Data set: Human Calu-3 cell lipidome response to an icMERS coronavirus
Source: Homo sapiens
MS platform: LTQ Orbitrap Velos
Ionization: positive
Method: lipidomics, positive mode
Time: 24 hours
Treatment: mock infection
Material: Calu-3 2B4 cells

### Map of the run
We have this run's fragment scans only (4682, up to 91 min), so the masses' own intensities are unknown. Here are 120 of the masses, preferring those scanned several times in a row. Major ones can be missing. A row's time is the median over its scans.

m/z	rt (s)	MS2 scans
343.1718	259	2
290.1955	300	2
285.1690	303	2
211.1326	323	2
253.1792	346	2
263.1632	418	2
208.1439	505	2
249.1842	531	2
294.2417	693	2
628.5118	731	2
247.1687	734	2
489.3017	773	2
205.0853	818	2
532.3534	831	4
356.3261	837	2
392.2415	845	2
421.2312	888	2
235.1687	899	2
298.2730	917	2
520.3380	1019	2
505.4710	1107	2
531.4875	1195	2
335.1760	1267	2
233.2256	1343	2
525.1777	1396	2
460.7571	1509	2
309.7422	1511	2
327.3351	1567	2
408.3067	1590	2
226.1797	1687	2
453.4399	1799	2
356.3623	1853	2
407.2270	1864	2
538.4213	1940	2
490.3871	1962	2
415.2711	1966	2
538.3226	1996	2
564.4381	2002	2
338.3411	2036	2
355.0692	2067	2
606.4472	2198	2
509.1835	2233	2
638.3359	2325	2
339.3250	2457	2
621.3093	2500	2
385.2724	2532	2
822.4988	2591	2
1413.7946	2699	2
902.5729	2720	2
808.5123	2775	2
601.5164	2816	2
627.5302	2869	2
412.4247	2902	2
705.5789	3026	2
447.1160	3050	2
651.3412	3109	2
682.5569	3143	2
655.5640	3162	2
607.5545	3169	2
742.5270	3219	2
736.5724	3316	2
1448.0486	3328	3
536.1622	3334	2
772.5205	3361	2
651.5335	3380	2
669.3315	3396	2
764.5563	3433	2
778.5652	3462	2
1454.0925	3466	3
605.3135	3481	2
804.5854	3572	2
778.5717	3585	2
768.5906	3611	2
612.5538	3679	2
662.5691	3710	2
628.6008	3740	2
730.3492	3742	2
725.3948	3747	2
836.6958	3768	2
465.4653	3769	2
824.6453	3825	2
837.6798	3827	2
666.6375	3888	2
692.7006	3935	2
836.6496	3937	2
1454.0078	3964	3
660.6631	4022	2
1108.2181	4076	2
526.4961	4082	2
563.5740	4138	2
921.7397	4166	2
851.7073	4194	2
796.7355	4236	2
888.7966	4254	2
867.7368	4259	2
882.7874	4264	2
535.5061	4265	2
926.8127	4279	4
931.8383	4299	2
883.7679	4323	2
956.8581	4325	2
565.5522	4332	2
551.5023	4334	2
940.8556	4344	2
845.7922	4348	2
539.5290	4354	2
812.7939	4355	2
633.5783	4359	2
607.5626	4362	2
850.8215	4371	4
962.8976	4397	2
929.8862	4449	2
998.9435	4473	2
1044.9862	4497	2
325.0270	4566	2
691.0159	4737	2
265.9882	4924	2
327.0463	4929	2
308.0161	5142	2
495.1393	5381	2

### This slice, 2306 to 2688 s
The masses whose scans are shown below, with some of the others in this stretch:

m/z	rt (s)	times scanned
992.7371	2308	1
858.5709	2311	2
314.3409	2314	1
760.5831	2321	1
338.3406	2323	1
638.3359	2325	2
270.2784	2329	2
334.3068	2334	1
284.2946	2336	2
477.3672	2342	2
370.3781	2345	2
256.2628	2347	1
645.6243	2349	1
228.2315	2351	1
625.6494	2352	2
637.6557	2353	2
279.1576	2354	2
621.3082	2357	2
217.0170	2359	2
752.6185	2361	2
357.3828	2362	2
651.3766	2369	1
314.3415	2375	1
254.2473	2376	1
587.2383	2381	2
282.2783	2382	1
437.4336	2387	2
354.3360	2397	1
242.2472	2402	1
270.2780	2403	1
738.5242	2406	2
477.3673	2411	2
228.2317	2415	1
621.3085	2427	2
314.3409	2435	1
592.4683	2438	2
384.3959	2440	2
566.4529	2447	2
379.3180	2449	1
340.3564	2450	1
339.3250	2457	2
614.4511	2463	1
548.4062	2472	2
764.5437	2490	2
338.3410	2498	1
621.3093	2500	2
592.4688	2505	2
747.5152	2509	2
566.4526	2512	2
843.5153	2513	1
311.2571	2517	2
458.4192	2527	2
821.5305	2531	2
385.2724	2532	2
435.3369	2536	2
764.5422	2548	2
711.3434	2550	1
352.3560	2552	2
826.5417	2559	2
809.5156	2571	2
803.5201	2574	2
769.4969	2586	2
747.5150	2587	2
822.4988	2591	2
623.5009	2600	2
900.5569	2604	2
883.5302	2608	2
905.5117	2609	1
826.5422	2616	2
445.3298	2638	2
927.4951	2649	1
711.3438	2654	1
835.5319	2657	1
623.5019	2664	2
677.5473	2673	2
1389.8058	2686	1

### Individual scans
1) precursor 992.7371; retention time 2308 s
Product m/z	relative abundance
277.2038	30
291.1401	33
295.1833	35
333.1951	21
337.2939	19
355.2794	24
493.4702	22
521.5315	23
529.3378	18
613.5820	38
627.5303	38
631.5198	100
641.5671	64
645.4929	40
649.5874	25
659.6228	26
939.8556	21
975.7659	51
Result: Best ion formula, uncertain: C57H102NO12+. A better scan would help confirm this.

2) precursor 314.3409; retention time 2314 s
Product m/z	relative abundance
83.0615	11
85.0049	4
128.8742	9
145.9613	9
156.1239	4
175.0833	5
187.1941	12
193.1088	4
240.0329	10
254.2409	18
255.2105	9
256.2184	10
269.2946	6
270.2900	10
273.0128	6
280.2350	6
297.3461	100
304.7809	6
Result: Best ion formula, uncertain: C20H44NO+.

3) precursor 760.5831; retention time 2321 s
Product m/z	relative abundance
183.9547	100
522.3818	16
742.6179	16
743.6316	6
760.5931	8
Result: Composition C42H83NO8P+; not identified further.

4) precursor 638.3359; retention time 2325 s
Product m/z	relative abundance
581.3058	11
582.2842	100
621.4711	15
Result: Best ion formula, uncertain: C33H54NO7P2+. Another ion of the same compound would help confirm this.

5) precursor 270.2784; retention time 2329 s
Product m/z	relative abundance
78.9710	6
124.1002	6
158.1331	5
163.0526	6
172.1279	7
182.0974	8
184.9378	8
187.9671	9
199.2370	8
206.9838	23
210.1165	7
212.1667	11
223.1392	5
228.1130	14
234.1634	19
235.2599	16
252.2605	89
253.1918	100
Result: Best ion formula, uncertain: C17H36NO+. A better scan would help confirm this. Much of the strong signal is not assigned to this ion.

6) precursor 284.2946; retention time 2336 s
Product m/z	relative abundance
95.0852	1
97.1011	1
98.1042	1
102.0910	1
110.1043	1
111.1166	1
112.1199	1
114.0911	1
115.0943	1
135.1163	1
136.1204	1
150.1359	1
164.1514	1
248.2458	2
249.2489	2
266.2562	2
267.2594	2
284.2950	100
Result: Best ion formula, uncertain: C18H38NO+.

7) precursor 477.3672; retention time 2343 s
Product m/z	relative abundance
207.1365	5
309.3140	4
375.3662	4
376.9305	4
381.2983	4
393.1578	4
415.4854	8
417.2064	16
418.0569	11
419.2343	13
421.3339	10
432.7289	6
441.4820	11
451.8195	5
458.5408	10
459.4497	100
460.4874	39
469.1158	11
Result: Best ion formula, uncertain: C28H49N2O4+. A better scan would help confirm this. Much of the strong signal is not assigned to this ion.

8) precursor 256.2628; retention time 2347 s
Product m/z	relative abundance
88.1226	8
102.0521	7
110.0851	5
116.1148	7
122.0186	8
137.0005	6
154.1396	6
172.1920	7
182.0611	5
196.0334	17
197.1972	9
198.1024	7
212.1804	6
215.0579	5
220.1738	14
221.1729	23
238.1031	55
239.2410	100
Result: Best ion formula, uncertain: C16H34NO+. Much of the strong signal is not assigned to this ion.

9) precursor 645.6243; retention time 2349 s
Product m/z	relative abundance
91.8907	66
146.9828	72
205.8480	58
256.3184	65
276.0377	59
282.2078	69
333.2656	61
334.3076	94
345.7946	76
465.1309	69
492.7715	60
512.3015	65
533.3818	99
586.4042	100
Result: Best ion formula, uncertain: C40H82N2NaO2+. Another ion of the same compound would help confirm this.

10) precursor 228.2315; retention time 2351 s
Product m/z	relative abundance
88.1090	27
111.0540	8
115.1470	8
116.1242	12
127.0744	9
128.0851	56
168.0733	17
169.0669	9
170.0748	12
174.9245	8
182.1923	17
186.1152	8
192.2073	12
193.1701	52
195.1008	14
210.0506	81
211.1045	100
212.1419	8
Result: Best ion formula, uncertain: C14H30NO+. Much of the strong signal is not assigned to this ion.

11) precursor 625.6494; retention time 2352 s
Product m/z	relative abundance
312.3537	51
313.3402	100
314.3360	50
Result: Best ion formula, uncertain: C40H83N2O2+. What was isolated is the M+2 isotope of that ion.

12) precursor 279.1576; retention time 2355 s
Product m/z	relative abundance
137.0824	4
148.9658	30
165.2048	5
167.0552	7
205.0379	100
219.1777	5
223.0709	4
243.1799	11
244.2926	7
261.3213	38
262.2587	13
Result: Composition C16H23O4+; not identified further. A better scan would help confirm this. Much of the strong signal is not assigned to this ion.

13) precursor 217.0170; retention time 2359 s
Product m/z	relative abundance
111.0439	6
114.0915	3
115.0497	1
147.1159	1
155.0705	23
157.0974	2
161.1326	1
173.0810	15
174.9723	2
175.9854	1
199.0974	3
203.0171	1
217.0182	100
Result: Low-mass fragments fit 111.0439 C6H7O2+.

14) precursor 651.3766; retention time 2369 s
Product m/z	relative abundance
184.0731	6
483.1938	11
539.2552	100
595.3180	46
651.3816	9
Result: Mass differences fit C4H8 to 595.3180. Ranked ion formulas (unconfirmed): C39H56O6P+, score 0.18; C28H59O16+, score 0.15.

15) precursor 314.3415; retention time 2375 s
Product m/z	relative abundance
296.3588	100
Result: Best ion formula, uncertain: C20H44NO+. A better scan would help confirm this.

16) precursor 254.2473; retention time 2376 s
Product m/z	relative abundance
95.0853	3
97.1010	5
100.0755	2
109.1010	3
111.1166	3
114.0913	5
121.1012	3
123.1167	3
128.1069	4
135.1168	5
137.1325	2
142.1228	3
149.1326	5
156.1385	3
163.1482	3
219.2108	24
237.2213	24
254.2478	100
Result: A weak lead: FA 16:1 amide, C16H31NO, [M+H]+. Estimated probability 0.52.
Peak assignments:
254.2478 C16H32NO+ (precursor)
237.2213 C16H29O+ loss of NH3
219.2108 C16H27+ loss of H2O + NH3
156.1385 C9H18NO+ loss of C7H14
142.1228 C8H16NO+
137.1325 C10H17+
135.1168 C10H15+
128.1069 C7H14NO+
123.1167 C9H15+
121.1012 C9H13+
114.0913 C6H12NO+
111.1166 C8H15+
109.1010 C8H13+
100.0755 C5H10NO+
97.1010 C7H13+
95.0853 C7H11+

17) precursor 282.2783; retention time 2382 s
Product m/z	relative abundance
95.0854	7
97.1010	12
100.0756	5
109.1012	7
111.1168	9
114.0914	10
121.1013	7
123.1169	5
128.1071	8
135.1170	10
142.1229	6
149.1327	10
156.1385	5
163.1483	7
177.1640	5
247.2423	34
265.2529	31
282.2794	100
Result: A weak lead: FA 18:1 amide, C18H35NO, [M+H]+. Estimated probability 0.61.
Peak assignments:
282.2794 C18H36NO+ (precursor)
265.2529 C18H33O+ loss of NH3
247.2423 C18H31+ loss of H2O + NH3
156.1385 C9H18NO+
149.1327 C11H17+
142.1229 C8H16NO+
135.1170 C10H15+
128.1071 C7H14NO+
123.1169 C9H15+
121.1013 C9H13+
114.0914 C6H12NO+
111.1168 C8H15+
109.1012 C8H13+
100.0756 C5H10NO+
97.1010 C7H13+
95.0854 C7H11+

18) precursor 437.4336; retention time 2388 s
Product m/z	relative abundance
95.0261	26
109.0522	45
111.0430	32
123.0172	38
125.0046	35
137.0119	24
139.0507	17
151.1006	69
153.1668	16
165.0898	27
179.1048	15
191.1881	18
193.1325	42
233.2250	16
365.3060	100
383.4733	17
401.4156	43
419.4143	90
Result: Composition C29H57O2+; not identified further. A better scan would help confirm this. Much of the strong signal is not assigned to this ion.

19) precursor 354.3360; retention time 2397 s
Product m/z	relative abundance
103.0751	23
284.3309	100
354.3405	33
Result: Ion C22H44NO2+, likely [M+H]+ of C22H43NO2; structure open. Estimated probability 0.73.
Peak assignments:
354.3405 C22H44NO2+ (precursor)
284.3309 C19H42N+ loss of C3H2O2
103.0751 C5H11O2+

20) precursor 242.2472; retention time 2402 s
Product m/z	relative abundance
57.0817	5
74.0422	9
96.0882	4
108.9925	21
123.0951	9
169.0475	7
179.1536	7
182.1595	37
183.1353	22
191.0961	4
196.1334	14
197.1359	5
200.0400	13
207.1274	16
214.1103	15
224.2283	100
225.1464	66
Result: Best ion formula, uncertain: C15H32NO+. A better scan would help confirm this. Much of the strong signal is not assigned to this ion.

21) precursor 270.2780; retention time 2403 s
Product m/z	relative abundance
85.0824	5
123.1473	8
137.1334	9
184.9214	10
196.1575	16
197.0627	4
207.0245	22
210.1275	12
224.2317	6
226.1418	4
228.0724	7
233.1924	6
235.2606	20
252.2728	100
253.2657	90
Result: Best ion formula, uncertain: C17H36NO+. Much of the strong signal is not assigned to this ion.

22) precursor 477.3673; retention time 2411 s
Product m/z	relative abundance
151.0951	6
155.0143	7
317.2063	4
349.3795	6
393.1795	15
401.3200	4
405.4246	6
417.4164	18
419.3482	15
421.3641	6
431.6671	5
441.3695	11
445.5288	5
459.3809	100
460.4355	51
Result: Best ion formula, uncertain: C28H49N2O4+. A better scan would help confirm this.

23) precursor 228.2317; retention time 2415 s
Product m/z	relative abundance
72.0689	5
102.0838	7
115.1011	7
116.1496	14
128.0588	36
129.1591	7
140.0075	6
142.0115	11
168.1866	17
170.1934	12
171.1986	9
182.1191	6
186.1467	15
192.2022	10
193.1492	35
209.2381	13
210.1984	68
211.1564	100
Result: Best ion formula, uncertain: C14H30NO+. Much of the strong signal is not assigned to this ion.

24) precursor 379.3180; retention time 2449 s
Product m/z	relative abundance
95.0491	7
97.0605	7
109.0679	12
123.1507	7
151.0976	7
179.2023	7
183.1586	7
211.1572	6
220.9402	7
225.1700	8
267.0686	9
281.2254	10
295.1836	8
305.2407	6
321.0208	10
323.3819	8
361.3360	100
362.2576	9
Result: Low-mass fragments fit 151.0976 C7H11N4+, 95.0491 C6H7O+.

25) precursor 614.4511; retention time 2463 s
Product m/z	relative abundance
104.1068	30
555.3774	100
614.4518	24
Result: A weak lead: LPC O-24:1, C32H66NO6P, [M+Na]+. Another ion of the same compound would help confirm this. Estimated probability 0.73.
Peak assignments:
614.4518 C32H66NNaO6P+ (precursor)
555.3774 C29H57NaO6P+ loss of C3H9N
104.1068 C5H14NO+

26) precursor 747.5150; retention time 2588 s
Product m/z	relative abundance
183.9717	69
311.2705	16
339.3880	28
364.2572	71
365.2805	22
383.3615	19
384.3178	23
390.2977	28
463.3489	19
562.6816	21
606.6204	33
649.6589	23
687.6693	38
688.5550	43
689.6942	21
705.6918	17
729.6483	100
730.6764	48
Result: Best ion formula, uncertain: C40H76O10P+. Another ion of the same compound would help confirm this. Much of the strong signal is not assigned to this ion.

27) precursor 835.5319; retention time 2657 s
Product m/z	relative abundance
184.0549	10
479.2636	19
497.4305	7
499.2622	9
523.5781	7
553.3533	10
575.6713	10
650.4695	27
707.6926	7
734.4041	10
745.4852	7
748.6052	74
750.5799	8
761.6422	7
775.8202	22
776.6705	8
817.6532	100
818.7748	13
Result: Best ion formula, uncertain: C43H80O13P+. Another ion of the same compound would help confirm this. Much of the strong signal is not assigned to this ion.

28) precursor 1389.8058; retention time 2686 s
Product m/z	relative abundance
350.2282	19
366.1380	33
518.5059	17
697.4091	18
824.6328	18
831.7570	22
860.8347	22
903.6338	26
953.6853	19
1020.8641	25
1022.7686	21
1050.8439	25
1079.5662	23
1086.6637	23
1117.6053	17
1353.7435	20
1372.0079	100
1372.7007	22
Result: Best ion formula, uncertain: C66H121N2O28+.

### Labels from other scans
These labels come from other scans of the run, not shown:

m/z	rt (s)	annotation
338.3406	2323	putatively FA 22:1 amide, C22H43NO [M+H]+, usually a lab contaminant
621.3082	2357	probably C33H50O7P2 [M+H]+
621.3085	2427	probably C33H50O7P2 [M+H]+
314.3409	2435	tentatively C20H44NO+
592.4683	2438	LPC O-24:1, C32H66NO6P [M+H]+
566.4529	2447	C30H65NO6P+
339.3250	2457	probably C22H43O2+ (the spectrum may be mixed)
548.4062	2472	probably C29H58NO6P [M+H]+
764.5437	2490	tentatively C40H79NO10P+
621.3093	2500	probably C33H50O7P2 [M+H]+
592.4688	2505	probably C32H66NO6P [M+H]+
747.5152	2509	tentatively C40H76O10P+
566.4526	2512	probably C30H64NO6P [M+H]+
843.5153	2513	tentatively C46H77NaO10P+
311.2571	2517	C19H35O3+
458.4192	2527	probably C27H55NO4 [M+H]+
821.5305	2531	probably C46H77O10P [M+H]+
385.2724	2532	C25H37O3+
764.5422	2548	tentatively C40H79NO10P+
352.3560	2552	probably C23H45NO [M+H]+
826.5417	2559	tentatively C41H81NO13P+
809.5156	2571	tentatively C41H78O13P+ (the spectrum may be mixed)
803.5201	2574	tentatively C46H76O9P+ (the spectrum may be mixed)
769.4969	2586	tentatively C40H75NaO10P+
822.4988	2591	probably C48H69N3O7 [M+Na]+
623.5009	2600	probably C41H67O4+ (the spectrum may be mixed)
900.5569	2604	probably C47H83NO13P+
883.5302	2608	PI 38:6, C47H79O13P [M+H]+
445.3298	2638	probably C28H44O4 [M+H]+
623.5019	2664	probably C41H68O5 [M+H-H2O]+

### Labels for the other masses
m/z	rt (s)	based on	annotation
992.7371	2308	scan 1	tentatively C57H102NO12+
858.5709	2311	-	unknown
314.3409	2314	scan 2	tentatively C20H44NO+
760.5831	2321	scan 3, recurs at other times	probably C42H83NO8P+ (perhaps background, or a peak's tail)
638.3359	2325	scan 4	tentatively C33H54NO7P2+
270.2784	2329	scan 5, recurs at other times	tentatively C17H36NO+ (the spectrum may be mixed) (perhaps background, or a peak's tail)
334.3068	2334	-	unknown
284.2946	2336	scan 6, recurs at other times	tentatively C18H38NO+ (perhaps background, or a peak's tail)
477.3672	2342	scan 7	tentatively C28H49N2O4+ (the spectrum may be mixed)
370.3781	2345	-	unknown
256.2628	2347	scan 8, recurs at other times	tentatively C16H34NO+ (the spectrum may be mixed) (perhaps background, or a peak's tail)
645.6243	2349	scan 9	tentatively C40H82N2NaO2+
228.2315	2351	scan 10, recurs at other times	tentatively C14H30NO+ (the spectrum may be mixed) (perhaps background, or a peak's tail)
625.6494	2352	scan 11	perhaps an isotope peak of C40H83N2O2+
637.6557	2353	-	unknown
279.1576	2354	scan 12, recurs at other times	probably C16H23O4+ (the spectrum may be mixed) (perhaps background, or a peak's tail)
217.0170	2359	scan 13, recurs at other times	unknown (perhaps background, or a peak's tail)
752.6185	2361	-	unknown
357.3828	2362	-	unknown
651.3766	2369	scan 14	unknown
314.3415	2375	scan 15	tentatively C20H44NO+
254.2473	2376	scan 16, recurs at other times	tentatively FA 16:1 amide, C16H31NO [M+H]+ (perhaps background, or a peak's tail)
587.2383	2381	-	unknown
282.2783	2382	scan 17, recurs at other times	tentatively FA 18:1 amide, C18H35NO [M+H]+, usually a lab contaminant (perhaps background, or a peak's tail)
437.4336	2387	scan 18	probably C29H57O2+ (the spectrum may be mixed)
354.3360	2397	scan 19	probably C22H43NO2 [M+H]+
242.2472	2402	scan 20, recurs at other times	tentatively C15H32NO+ (the spectrum may be mixed) (perhaps background, or a peak's tail)
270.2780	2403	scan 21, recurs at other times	tentatively C17H36NO+ (the spectrum may be mixed) (perhaps background, or a peak's tail)
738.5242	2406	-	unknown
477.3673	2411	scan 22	tentatively C28H49N2O4+
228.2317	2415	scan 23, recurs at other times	tentatively C14H30NO+ (the spectrum may be mixed) (perhaps background, or a peak's tail)
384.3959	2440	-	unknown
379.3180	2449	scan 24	unknown
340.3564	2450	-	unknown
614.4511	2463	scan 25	tentatively LPC O-24:1, C32H66NO6P [M+Na]+
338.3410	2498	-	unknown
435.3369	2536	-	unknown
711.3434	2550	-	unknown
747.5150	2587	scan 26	tentatively C40H76O10P+ (the spectrum may be mixed)
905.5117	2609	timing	probably [M+Na]+ of the molecule that gives 883.5302 (PI 38:6)
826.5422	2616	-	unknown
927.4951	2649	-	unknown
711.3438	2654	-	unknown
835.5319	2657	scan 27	tentatively C43H80O13P+ (the spectrum may be mixed)
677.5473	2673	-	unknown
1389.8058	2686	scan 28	tentatively C66H121N2O28+

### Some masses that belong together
- At 2608 s, 2 masses probably come from one molecule, PI 38:6 (C47H79O13P): 883.5302 [M+H]+ and 905.5117 [M+Na]+.